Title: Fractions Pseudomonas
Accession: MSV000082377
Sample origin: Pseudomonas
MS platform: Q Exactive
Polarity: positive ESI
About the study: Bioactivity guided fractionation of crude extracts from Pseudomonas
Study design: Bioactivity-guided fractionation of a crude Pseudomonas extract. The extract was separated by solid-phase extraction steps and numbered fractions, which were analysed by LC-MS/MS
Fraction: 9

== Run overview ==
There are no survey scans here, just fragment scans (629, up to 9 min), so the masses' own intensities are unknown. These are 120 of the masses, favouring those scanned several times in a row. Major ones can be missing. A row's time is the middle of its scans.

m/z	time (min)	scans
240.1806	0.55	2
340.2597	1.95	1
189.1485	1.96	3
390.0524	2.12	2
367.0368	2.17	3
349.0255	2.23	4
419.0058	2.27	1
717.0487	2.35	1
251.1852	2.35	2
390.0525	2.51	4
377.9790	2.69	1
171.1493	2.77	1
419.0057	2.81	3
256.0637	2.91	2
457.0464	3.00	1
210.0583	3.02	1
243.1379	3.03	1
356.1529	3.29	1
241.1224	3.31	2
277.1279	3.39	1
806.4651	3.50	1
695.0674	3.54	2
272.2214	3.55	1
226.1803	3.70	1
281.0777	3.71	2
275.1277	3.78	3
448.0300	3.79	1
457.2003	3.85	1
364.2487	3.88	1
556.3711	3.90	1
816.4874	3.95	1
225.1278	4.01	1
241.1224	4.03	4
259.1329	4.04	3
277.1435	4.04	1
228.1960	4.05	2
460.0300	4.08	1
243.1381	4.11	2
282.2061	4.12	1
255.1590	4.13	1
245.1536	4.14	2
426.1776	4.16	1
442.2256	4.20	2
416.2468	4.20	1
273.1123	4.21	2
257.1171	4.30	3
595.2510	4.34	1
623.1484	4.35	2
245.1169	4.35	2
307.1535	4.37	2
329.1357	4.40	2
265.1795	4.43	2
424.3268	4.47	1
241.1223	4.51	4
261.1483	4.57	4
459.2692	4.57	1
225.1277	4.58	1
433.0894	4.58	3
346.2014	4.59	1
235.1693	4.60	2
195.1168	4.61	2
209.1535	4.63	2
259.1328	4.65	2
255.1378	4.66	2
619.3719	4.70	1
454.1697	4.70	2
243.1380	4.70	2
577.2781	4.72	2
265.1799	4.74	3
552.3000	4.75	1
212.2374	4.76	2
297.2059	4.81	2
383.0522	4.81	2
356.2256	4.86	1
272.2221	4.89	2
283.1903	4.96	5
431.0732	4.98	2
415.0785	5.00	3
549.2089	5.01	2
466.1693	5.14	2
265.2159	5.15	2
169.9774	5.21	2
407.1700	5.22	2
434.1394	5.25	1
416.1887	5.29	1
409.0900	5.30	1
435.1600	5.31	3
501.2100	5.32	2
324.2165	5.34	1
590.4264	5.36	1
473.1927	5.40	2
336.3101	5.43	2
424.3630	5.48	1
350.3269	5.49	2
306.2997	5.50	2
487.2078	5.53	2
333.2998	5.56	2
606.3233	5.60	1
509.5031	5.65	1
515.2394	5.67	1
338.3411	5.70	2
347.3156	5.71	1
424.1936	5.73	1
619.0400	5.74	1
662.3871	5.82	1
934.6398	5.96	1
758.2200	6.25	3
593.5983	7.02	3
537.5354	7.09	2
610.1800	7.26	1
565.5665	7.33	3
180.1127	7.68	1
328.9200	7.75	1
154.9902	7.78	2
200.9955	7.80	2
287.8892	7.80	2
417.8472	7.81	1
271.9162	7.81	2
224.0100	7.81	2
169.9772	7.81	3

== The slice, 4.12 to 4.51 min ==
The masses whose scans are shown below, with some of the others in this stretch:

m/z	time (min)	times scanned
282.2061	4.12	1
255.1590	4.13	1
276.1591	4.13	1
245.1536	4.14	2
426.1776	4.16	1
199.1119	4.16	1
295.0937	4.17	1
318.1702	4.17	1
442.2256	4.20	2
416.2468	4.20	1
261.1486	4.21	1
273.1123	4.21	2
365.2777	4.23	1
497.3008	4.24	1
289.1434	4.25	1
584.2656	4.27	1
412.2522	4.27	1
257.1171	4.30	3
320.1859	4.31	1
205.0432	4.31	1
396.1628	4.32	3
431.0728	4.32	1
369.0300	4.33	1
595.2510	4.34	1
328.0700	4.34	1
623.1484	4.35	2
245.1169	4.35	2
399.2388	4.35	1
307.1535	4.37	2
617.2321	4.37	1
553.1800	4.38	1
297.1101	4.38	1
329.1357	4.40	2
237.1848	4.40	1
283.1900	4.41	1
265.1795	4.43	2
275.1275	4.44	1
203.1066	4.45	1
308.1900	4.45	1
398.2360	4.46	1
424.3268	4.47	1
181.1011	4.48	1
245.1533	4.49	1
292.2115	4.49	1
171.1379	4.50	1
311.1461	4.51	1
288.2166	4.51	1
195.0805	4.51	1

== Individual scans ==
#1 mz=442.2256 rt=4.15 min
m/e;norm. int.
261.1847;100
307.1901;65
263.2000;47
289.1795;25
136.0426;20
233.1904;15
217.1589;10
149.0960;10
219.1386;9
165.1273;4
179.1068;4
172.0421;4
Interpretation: Tentative formulas, best first: C22H36NO6S+, score 0.80. Assuming C22H36NO6S+: fragment formulas: 307.1901 C18H27O4+, 289.1795 C18H25O3+, 263.2000 C17H27O2+, 261.1847 C17H25O2+, 233.1904 C16H25O+, 219.1386 C14H19O2+, 217.1589 C15H21O+, 179.1068 C11H15O2+, 165.1273 C11H17O+, 149.0960 C10H13O+, 136.0426 C4H10NO2S+. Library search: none.

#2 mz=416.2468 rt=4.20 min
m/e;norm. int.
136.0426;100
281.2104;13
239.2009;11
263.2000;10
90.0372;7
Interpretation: Ion formula probably C21H38NO5S+. The call may need more than this one scan. (p = 0.52).
Peak assignments: 90.0372 C3H8NS+ | 136.0426 C4H10NO2S+ | 239.2009 C15H27O2+ | 263.2000 C17H27O2+ | 281.2104 C17H29O3+

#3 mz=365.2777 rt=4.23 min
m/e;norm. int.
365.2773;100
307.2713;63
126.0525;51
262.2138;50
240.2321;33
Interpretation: Lauramidopropyl betaine, CCCCCCCCCCCC(=O)NCCC[N+](C)(C)CC(=O)[O-] or a close isomer (C19H38N2O3, [M+Na]+). (p = 0.94). Class: Carboxylic acids and derivatives.
Peak assignments: 126.0525 C4H9NNaO2+ | 240.2321 C15H30NO+ | 262.2138 C15H29NNaO+ | 307.2713 C17H36N2NaO+ | 365.2773 precursor

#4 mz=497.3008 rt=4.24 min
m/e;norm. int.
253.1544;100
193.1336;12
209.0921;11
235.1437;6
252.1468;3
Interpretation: Ion formula probably C29H41N2O5+. (p = 0.68).
Peak assignments: 193.1336 C11H17N2O+ | 209.0921 C10H13N2O3+ | 235.1437 C13H19N2O2+ | 253.1544 C13H21N2O3+
Structure candidates for C29H40N2O5 [M+H]+, most likely first: COc1ccc2cc(C(C(=O)N3CCC(OC(=O)NC(C)(C)C)CC3)C3(O)CCCCC3)ccc2c1, p=0.20 | COc1ccc2cc(C(C(=O)N3CCC(N(C(=O)O)C(C)(C)C)CC3)C3(O)CCCCC3)ccc2c1, p=0.07 | other, p=0.73

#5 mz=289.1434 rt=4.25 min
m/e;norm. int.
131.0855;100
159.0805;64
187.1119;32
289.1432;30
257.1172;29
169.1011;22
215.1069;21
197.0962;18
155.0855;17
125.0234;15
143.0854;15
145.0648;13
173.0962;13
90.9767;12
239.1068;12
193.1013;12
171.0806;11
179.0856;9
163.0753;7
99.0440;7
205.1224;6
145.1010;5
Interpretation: Ion formula C17H21O4+; adduct and structure open. (p = 1.00).
Peak assignments: 99.0440 C5H7O2+ | 125.0234 C6H5O3+ | 131.0855 C10H11+ | 143.0854 C11H11+ | 145.0648 C10H9O+ | 145.1010 C11H13+ | 155.0855 C12H11+ | 159.0805 C11H11O+ | 163.0753 C10H11O2+ | 169.1011 C13H13+ | 171.0806 C12H11O+ | 173.0962 C12H13O+ | 179.0856 C14H11+ | 187.1119 C13H15O+ | 193.1013 C15H13+ | 197.0962 C14H13O+ | 205.1224 C13H17O2+ | 215.1069 C14H15O2+ | 239.1068 C16H15O2+ | 257.1172 C16H17O3+ | 289.1432 precursor

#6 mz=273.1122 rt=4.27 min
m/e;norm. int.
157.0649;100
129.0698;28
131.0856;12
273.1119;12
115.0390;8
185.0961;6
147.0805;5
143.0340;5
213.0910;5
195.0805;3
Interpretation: Ion formula C16H17O4+; adduct and structure open. (p = 1.00).
Peak assignments: 115.0390 C5H7O3+ | 129.0698 C10H9+ | 131.0856 C10H11+ | 143.0340 C6H7O4+ | 147.0805 C10H11O+ | 157.0649 C11H9O+ | 185.0961 C13H13O+ | 213.0910 C14H13O2+ | 273.1119 precursor

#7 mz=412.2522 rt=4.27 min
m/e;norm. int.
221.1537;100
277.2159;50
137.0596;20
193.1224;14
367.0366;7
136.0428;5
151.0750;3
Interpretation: Tentative formulas, best first: C22H38NO4S+, score 0.79. The first would be C22H37NO4S as [M+H]+. Assuming C22H38NO4S+: fragment formulas: 277.2159 C18H29O2+, 221.1537 C14H21O2+, 193.1224 C12H17O2+, 137.0596 C8H9O2+, 136.0428 C4H10NO2S+. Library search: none.

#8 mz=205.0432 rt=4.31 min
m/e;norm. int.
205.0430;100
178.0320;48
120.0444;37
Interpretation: C10H9N2OS+; most likely C10H8N2OS as [M+H]+. No structure assigned. (p = 0.92).
Peak assignments: 120.0444 C7H6NO+ | 178.0320 C9H8NOS+ | 205.0430 precursor
Structure candidates for C10H8N2OS [M+H]+, most likely first: 2-(2H-1,4-benzoxazin-3-ylsulfanyl)acetonitrile, N#CCSC1=Nc2ccccc2OC1, p=0.15 | 4-[(E)-1,3-thiazol-2-yliminomethyl]phenol, Oc1ccc(C=Nc2nccs2)cc1, p=0.06 | other, p=0.79

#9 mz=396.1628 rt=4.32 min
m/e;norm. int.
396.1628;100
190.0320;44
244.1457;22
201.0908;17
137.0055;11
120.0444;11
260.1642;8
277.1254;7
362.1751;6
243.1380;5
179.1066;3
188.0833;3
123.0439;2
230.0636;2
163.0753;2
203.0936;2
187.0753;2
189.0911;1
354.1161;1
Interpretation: Ion formula probably C23H26NO3S+. (p = 0.71).
Peak assignments: 120.0444 C7H6NO+ | 123.0439 C7H7O2+ | 137.0055 C7H5OS+ | 179.1066 C11H15O2+ | 190.0320 C10H8NOS+ | 201.0908 C13H13O2+ | 243.1380 C16H19O2+ | 244.1457 C16H20O2+• | 260.1642 C16H22NO2+ | 277.1254 C16H21O2S+ | 362.1751 C23H24NO3+ | 396.1628 precursor

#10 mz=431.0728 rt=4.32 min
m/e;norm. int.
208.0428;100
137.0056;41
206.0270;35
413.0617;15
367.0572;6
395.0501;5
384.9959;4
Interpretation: C20H19N2O5S2+; most likely C20H18N2O5S2 as [M+H]+. No structure assigned. (p = 0.91).
Peak assignments: 137.0056 C7H5OS+ | 206.0270 C10H8NO2S+ | 208.0428 C10H10NO2S+ | 367.0572 C19H15N2O2S2+ | 395.0501 C20H15N2O3S2+ | 413.0617 C20H17N2O4S2+

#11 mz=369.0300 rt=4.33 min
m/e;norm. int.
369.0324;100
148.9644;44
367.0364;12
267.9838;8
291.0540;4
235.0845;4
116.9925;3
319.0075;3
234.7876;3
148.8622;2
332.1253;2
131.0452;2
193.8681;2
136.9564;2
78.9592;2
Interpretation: Tentative formulas, best first: C15H14ClN2O5S+, score 0.20. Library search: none.

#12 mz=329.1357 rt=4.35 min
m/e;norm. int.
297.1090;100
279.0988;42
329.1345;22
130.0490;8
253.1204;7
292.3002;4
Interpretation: Ion formula C17H22NaO5+; adduct and structure open. This ion alone may not settle the call. (p = 0.91).
Peak assignments: 253.1204 C15H18NaO2+ | 297.1090 C16H18NaO4+ | 329.1345 precursor

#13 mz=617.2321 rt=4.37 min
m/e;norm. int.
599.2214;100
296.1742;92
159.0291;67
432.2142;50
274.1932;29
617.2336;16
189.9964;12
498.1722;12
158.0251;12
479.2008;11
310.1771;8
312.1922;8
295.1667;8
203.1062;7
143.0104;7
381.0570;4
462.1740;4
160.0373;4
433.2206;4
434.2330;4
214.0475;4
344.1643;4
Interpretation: Losses from the precursor: H2O to 599.2214. Tentative formulas, best first: C28H38N2NaO12+, score 0.33. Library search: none.

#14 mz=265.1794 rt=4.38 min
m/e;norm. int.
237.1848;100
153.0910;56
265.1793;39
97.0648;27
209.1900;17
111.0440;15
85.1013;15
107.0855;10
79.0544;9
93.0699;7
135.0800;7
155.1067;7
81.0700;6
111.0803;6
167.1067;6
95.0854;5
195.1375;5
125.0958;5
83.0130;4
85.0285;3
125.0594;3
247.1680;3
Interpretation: Ion formula C16H25O3+; adduct and structure open. (p = 0.96).
Peak assignments: 79.0544 C6H7+ | 81.0700 C6H9+ | 83.0130 C4H3O2+ | 85.1013 C6H13+ | 93.0699 C7H9+ | 95.0854 C7H11+ | 97.0648 C6H9O+ | 107.0855 C8H11+ | 111.0440 C6H7O2+ | 111.0803 C7H11O+ | 125.0958 C8H13O+ | 135.0800 C9H11O+ | 153.0910 C9H13O2+ | 155.1067 C9H15O2+ | 167.1067 C10H15O2+ | 195.1375 C12H19O2+ | 209.1900 C14H25O+ | 237.1848 C15H25O2+ | 265.1793 precursor

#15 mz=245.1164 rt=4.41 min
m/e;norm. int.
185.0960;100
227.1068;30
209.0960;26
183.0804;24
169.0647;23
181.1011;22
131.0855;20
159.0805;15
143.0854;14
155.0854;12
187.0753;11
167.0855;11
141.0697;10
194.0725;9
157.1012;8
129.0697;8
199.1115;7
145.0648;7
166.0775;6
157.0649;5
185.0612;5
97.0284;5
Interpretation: Ion formula C15H17O3+; adduct and structure open. (p = 1.00).
Peak assignments: 97.0284 C5H5O2+ | 129.0697 C10H9+ | 131.0855 C10H11+ | 141.0697 C11H9+ | 143.0854 C11H11+ | 145.0648 C10H9O+ | 155.0854 C12H11+ | 157.0649 C11H9O+ | 157.1012 C12H13+ | 159.0805 C11H11O+ | 167.0855 C13H11+ | 169.0647 C12H9O+ | 181.1011 C14H13+ | 183.0804 C13H11O+ | 185.0960 C13H13O+ | 187.0753 C12H11O2+ | 199.1115 C14H15O+ | 209.0960 C15H13O+ | 227.1068 C15H15O2+

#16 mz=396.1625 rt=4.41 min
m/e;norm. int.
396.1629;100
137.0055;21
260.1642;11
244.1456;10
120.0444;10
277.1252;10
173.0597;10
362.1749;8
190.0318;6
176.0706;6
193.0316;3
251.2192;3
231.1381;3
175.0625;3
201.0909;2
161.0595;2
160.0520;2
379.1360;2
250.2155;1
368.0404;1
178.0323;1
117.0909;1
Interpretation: C23H26NO3S+; most likely C23H25NO3S as [M+H]+. No structure assigned. (p = 0.73).
Peak assignments: 117.0909 C6H13O2+ | 120.0444 C7H6NO+ | 137.0055 C7H5OS+ | 160.0520 C10H8O2+• | 161.0595 C10H9O2+ | 173.0597 C11H9O2+ | 176.0706 C10H10NO2+ | 178.0323 C9H8NOS+ | 190.0318 C10H8NOS+ | 193.0316 C10H9O2S+ | 201.0909 C13H13O2+ | 231.1381 C15H19O2+ | 244.1456 C16H20O2+• | 260.1642 C16H22NO2+ | 277.1252 C16H21O2S+ | 362.1749 C23H24NO3+ | 379.1360 C23H23O3S+ | 396.1629 precursor

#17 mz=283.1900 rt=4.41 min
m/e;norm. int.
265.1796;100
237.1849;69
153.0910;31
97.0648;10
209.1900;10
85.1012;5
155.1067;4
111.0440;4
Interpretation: C16H27O4+; most likely C16H26O4 as [M+H]+. No structure assigned. (p = 1.00).
Peak assignments: 85.1012 C6H13+ | 97.0648 C6H9O+ | 153.0910 C9H13O2+ | 209.1900 C14H25O+ | 237.1849 C15H25O2+ | 265.1796 C16H25O3+

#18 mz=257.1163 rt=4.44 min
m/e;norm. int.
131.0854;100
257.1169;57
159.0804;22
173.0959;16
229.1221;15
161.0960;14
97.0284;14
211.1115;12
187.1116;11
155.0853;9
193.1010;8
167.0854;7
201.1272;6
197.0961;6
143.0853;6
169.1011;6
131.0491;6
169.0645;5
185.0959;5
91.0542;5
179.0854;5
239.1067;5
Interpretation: Ion formula C16H17O3+; adduct and structure open. (p = 1.00).
Peak assignments: 91.0542 C7H7+ | 97.0284 C5H5O2+ | 131.0491 C9H7O+ | 131.0854 C10H11+ | 143.0853 C11H11+ | 155.0853 C12H11+ | 159.0804 C11H11O+ | 161.0960 C11H13O+ | 167.0854 C13H11+ | 169.0645 C12H9O+ | 169.1011 C13H13+ | 173.0959 C12H13O+ | 179.0854 C14H11+ | 185.0959 C13H13O+ | 187.1116 C13H15O+ | 193.1010 C15H13+ | 197.0961 C14H13O+ | 201.1272 C14H17O+ | 211.1115 C15H15O+ | 229.1221 C15H17O2+ | 239.1067 C16H15O2+ | 257.1169 precursor

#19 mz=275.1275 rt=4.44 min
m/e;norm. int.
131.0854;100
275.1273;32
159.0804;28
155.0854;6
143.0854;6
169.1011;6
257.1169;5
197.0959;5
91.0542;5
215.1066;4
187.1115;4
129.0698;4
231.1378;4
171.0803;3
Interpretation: Ion formula C16H19O4+; adduct and structure open. (p = 1.00).
Peak assignments: 91.0542 C7H7+ | 131.0854 C10H11+ | 143.0854 C11H11+ | 155.0854 C12H11+ | 159.0804 C11H11O+ | 169.1011 C13H13+ | 187.1115 C13H15O+ | 197.0959 C14H13O+ | 215.1066 C14H15O2+ | 257.1169 C16H17O3+ | 275.1273 precursor

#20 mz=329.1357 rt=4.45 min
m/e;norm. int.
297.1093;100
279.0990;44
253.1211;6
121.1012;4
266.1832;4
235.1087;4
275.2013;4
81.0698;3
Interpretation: C17H22NaO5+; most likely C17H22O5 as [M+Na]+. No structure assigned. This ion alone may not settle the call. (p = 0.85).
Peak assignments: 121.1012 C9H13+ | 253.1211 C17H17O2+ | 297.1093 C16H18NaO4+

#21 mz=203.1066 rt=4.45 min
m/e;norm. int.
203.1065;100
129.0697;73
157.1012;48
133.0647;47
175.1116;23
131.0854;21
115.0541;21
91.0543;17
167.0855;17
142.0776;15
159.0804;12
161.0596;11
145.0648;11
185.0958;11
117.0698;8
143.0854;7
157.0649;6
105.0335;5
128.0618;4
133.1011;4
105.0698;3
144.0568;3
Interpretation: Ion formula C13H15O2+; adduct and structure open. (p = 1.00).
Peak assignments: 91.0543 C7H7+ | 105.0335 C7H5O+ | 105.0698 C8H9+ | 115.0541 C9H7+ | 117.0698 C9H9+ | 129.0697 C10H9+ | 131.0854 C10H11+ | 133.0647 C9H9O+ | 133.1011 C10H13+ | 142.0776 C11H10+• | 143.0854 C11H11+ | 145.0648 C10H9O+ | 157.0649 C11H9O+ | 157.1012 C12H13+ | 159.0804 C11H11O+ | 161.0596 C10H9O2+ | 167.0855 C13H11+ | 175.1116 C12H15O+ | 185.0958 C13H13O+ | 203.1065 precursor

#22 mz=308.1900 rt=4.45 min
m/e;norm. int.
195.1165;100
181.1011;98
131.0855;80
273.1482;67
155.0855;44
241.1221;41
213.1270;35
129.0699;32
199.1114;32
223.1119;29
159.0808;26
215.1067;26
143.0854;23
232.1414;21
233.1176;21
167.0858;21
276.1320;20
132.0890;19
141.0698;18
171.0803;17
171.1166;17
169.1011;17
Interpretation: Low-mass fragments fit 171.1166 C13H15+, 143.0854 C11H11+, 131.0855 C10H11+, 129.0699 C10H9+. No confident formula. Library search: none.

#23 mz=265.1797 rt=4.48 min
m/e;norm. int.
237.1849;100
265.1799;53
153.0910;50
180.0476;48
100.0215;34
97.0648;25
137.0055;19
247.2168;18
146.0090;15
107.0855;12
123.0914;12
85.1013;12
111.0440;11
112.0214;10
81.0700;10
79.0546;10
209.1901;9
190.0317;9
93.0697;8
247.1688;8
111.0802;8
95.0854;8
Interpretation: Elutes with scan 17, and together they fit one molecule, C16H26O4, as [M+H]+ there and [M+H-H2O]+ here. So this ion is probably C16H25O3+.
Peak assignments: 79.0546 C6H7+ | 81.0700 C6H9+ | 85.1013 C6H13+ | 93.0697 C7H9+ | 95.0854 C7H11+ | 97.0648 C6H9O+ | 107.0855 C8H11+ | 111.0440 C6H7O2+ | 111.0802 C7H11O+ | 153.0910 C9H13O2+ | 209.1901 C14H25O+ | 237.1849 C15H25O2+ | 247.1688 C16H23O2+ | 265.1799 precursor

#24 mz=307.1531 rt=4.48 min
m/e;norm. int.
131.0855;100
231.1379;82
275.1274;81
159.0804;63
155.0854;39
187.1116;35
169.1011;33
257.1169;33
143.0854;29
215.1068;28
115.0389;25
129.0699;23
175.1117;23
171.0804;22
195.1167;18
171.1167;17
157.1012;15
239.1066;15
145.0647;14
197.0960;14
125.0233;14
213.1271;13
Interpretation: Comes out with scan 20, and together they fit one molecule, C17H22O5, as [M+Na]+ there and [M+H]+ here. The ion is then C17H23O5+.
Peak assignments: 115.0389 C5H7O3+ | 125.0233 C6H5O3+ | 129.0699 C10H9+ | 131.0855 C10H11+ | 143.0854 C11H11+ | 145.0647 C10H9O+ | 155.0854 C12H11+ | 157.1012 C12H13+ | 159.0804 C11H11O+ | 169.1011 C13H13+ | 171.0804 C12H11O+ | 171.1167 C13H15+ | 175.1117 C12H15O+ | 187.1116 C13H15O+ | 195.1167 C15H15+ | 197.0960 C14H13O+ | 213.1271 C15H17O+ | 215.1068 C14H15O2+ | 231.1379 C15H19O2+ | 239.1066 C16H15O2+ | 257.1169 C16H17O3+ | 275.1274 C16H19O4+

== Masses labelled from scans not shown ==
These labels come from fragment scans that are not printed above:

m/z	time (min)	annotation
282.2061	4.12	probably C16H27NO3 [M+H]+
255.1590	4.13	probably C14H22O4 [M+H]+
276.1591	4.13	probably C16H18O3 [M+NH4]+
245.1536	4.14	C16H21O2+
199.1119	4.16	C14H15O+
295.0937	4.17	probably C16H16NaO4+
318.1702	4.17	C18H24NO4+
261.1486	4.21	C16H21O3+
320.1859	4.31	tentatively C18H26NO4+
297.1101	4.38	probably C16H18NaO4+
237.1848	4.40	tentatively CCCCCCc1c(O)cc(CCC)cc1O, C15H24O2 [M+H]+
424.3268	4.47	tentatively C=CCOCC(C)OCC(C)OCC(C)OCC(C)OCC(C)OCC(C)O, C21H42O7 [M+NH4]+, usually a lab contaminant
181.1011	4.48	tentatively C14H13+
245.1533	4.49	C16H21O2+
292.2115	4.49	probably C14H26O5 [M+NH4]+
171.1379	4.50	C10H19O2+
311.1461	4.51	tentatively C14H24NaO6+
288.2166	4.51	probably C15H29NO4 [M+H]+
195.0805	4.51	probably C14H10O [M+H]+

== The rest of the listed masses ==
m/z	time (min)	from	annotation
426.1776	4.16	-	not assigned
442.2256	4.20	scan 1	not assigned
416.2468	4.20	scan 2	tentatively C21H38NO5S+
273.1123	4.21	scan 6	C16H17O4+
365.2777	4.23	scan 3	Lauramidopropyl betaine or an isomer, C19H38N2O3 [M+Na]+, usually a lab contaminant
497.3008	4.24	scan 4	tentatively C29H41N2O5+
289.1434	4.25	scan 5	C17H21O4+
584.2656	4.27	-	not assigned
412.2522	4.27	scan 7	not assigned
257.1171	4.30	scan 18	C16H17O3+
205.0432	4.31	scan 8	probably C10H8N2OS [M+H]+
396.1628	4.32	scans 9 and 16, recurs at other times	probably C23H25NO3S [M+H]+ (perhaps background, or a peak's tail)
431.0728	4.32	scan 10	probably C20H18N2O5S2 [M+H]+
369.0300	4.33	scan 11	not assigned
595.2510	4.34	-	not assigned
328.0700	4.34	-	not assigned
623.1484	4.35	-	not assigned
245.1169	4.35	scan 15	C15H17O3+
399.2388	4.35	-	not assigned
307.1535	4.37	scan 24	probably C17H22O5 [M+H]+
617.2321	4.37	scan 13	not assigned
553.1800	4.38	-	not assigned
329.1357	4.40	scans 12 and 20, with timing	probably [M+Na]+ of the molecule that gives 307.1535 (C17H22O5)
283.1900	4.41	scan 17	probably C16H26O4 [M+H]+
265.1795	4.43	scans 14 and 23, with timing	probably [M+H-H2O]+ of the molecule that gives 283.1900 (C16H26O4)
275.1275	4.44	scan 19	C16H19O4+
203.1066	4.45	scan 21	C13H15O2+
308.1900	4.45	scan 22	not assigned
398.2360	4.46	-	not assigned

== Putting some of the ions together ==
- At 4.37 min, 2 masses probably come from one molecule, C17H22O5: 307.1535 [M+H]+ and 329.1357 [M+Na]+.
- At 4.41 min, 2 masses probably come from one molecule, C16H26O4: 283.1900 [M+H]+ and 265.1795 [M+H-H2O]+.